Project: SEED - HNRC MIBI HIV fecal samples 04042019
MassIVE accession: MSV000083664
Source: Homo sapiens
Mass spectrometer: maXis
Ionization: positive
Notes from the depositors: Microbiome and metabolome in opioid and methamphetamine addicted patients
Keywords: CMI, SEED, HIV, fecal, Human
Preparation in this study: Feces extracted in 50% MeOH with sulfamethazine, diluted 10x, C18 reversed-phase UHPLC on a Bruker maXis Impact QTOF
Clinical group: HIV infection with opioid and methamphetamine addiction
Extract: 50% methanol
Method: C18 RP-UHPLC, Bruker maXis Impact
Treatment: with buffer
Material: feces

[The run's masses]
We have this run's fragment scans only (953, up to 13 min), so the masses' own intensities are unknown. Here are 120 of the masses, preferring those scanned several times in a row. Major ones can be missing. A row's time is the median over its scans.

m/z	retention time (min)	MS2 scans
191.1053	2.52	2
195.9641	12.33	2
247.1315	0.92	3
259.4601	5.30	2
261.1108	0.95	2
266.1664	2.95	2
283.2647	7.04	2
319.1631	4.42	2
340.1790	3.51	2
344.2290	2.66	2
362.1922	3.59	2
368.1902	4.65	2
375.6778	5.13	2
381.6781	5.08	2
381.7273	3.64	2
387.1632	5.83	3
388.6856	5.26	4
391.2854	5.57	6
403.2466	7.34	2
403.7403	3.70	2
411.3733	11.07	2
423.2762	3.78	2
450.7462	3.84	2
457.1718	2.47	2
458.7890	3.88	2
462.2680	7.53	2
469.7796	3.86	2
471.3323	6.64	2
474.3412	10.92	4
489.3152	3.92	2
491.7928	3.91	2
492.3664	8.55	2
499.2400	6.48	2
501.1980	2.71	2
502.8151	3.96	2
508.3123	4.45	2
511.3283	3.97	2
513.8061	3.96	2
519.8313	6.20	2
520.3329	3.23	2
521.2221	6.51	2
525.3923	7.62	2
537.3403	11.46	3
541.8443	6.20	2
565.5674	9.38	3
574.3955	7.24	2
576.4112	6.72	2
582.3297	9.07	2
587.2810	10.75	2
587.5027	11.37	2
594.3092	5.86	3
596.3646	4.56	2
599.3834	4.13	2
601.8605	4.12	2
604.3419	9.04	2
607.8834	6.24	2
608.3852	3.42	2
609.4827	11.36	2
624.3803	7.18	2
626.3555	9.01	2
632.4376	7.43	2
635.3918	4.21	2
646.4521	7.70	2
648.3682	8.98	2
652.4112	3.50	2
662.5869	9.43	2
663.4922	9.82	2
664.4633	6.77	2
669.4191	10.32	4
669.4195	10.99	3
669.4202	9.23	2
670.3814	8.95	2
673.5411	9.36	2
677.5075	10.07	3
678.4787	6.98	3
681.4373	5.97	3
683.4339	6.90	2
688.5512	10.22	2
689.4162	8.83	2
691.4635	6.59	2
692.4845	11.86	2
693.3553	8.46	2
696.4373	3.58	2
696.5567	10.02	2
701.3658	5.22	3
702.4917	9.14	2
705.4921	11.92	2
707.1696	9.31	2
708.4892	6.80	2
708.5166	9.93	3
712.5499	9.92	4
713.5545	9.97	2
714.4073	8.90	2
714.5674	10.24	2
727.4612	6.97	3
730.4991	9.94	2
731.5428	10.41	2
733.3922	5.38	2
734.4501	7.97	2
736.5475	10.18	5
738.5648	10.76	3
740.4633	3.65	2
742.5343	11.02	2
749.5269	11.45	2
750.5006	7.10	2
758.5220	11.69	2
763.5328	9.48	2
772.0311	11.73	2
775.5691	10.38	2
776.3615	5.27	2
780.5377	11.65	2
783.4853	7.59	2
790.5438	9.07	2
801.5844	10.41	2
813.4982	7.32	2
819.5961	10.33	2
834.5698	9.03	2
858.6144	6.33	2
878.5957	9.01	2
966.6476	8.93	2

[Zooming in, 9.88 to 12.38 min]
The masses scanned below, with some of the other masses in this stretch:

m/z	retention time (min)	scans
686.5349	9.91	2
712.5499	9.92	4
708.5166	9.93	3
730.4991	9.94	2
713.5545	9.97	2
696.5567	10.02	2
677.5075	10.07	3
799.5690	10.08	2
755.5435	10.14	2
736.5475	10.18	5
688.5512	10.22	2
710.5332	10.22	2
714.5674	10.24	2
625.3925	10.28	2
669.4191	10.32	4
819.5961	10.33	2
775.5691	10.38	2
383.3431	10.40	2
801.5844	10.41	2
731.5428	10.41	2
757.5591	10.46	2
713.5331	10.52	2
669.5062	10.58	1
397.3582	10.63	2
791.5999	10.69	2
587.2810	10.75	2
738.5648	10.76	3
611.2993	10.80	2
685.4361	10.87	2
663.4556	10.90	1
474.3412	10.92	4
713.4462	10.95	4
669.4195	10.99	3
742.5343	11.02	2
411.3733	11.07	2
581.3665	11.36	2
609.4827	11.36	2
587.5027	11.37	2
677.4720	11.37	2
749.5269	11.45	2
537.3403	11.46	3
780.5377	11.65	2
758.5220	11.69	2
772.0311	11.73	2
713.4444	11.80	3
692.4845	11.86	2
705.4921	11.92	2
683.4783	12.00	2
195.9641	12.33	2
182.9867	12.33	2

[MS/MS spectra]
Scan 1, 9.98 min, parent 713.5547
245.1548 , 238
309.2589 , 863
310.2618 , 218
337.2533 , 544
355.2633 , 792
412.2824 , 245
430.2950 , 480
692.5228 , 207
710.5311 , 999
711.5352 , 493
No confident match or formula.

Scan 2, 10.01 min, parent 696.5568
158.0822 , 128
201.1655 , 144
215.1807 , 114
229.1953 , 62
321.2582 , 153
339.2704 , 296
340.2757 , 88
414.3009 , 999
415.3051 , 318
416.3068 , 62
Best ion formula, uncertain: C44H74NO5+. This ion alone may not settle the call.

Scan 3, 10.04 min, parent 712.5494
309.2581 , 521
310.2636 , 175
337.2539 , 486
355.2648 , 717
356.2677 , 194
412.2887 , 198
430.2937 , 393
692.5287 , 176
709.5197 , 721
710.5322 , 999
Best ion formula, uncertain: C44H74NO6+. A better scan would help confirm this.

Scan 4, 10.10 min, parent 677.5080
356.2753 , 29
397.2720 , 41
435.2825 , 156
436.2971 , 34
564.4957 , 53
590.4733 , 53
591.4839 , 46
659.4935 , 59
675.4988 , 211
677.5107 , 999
Composition C37H70N2NaO7+; not identified further. A better scan would help confirm this.

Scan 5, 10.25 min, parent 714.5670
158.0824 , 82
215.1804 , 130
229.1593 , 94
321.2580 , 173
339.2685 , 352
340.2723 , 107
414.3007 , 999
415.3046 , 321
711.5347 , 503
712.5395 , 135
Composition C44H76NO6+; not identified further.

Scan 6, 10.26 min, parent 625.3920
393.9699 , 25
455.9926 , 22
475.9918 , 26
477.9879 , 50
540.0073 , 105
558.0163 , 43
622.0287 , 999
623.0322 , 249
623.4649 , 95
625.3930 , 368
Best ion formula, uncertain: C32H58NaO10+. This ion alone may not settle the call. Some main peaks are unassigned, so the spectrum may be mixed.

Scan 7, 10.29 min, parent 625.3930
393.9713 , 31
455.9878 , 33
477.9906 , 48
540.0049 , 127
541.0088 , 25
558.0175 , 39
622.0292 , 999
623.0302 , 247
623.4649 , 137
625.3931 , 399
Best ion formula, uncertain: C32H58NaO10+. This ion alone may not settle the call. Some main peaks are unassigned, so the spectrum may be mixed.

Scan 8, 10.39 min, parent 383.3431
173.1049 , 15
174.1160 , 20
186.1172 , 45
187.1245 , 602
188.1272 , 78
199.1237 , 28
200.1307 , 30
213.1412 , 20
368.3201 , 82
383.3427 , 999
Best ion formula, uncertain: C26H43N2+.
Peak formulas, by exact mass: m/z 187.1245 C12H15N2+ loss of C14H28; m/z 199.1237 C13H15N2+ loss of C13H28; m/z 368.3201 C25H40N2+•; m/z 383.3427 C26H43N2+ (precursor)

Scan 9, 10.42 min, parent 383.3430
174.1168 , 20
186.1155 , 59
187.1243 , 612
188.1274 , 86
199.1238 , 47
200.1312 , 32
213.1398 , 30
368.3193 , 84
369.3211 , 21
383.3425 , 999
Tentative formulas, best first: C26H43N2+, score 0.52. If right, neutral C26H42N2, [M+H]+. Under C26H43N2+: assigned ions: 213.1398 C14H17N2+, 199.1238 C13H15N2+, 187.1243 C12H15N2+.

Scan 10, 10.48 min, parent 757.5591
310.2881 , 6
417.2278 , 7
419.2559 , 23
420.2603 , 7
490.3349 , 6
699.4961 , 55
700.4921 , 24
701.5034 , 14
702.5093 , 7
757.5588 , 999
Tentative formulas, best first: C41H77N2O10+, score 0.12.

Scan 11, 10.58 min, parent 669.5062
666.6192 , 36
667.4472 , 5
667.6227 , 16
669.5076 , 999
Reads as inorganic or metal-containing ion.

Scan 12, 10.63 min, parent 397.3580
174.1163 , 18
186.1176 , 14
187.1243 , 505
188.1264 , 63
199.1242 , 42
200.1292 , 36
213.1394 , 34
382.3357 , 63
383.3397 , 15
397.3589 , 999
Tentative formulas, best first: C27H45N2+, score 0.46.

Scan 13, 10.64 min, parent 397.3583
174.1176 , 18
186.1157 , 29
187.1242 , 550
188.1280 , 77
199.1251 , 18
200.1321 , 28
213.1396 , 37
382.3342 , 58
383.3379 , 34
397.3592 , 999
Tentative formulas, best first: C27H45N2+, score 0.57. If right, neutral C27H44N2, [M+H]+. Under C27H45N2+: peaks explained: 213.1396 C14H17N2+, 187.1242 C12H15N2+.

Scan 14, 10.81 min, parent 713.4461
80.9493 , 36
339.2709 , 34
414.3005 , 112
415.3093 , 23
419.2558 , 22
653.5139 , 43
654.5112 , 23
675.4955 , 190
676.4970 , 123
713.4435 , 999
Not annotated.

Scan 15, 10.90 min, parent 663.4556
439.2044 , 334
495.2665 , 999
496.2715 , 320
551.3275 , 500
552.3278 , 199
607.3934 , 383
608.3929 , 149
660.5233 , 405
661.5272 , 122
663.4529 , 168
Composition C42H64O4P+; not identified further. A better scan would help confirm this.

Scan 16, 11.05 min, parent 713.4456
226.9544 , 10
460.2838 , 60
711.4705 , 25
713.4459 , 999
Likely formula C36H66O12 ([M+Na]+, ion C36H66NaO12+). This ion alone may not settle the call.

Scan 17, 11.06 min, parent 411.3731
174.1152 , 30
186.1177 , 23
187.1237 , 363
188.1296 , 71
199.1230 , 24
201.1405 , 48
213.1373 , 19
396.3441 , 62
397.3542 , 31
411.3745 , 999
Best ion formula, uncertain: C28H47N2+. A better scan would help confirm this.
Peak formulas, by exact mass: m/z 187.1237 C12H15N2+; m/z 201.1405 C13H17N2+; m/z 411.3745 C28H47N2+ (precursor)

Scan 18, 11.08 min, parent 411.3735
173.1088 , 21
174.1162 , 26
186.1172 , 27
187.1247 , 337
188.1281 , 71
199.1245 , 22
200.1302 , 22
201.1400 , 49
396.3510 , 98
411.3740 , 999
Tentative formulas, best first: C28H47N2+, score 0.38. Fragments with one fitting formula: 173.1088 C11H13N2+.

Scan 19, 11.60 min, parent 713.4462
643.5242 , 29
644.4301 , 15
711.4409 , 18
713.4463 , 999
Best ion formula, uncertain: C36H66NaO12+. This ion alone may not settle the call.

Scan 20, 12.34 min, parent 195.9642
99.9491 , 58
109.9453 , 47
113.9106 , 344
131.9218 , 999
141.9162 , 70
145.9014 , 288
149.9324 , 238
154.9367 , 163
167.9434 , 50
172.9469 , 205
Reads as inorganic or metal-containing ion.

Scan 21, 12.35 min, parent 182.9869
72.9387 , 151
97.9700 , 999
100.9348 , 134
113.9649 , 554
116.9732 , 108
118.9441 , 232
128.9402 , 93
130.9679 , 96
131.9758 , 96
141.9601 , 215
Reads as inorganic or metal-containing ion.

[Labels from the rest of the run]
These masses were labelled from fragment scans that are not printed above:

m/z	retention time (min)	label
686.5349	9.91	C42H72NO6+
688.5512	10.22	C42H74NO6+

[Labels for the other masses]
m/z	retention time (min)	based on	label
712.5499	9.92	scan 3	tentatively C44H74NO6+
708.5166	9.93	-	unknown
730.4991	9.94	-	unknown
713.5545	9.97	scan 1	unknown
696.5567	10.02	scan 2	tentatively C44H74NO5+
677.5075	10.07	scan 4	probably C37H70N2NaO7+
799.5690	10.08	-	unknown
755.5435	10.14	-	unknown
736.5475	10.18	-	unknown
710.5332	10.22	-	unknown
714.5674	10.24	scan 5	probably C44H76NO6+
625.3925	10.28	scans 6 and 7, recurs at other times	tentatively C32H58NaO10+ (the spectrum may be mixed) (perhaps background, or a peak's tail)
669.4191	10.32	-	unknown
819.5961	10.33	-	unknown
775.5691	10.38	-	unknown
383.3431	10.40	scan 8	tentatively C26H43N2+
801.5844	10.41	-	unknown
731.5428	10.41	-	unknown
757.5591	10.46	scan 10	unknown
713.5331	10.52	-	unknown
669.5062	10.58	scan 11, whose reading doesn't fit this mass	unknown
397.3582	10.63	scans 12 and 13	unknown
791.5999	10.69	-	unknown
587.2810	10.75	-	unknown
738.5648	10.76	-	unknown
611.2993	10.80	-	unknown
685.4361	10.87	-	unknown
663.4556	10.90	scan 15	probably C42H64O4P+
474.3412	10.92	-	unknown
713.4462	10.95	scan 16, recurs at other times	probably C36H66O12 [M+Na]+ (perhaps background, or a peak's tail)
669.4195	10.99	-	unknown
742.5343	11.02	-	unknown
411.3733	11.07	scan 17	tentatively C28H47N2+
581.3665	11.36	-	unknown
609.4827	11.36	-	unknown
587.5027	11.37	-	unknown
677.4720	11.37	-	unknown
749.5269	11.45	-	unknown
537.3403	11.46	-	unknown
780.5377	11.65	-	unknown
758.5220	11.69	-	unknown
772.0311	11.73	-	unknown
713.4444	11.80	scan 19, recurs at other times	tentatively C36H66NaO12+ (perhaps background, or a peak's tail)
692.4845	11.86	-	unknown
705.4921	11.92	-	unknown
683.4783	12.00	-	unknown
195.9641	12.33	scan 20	probably an inorganic or metal-containing ion
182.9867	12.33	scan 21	probably an inorganic or metal-containing ion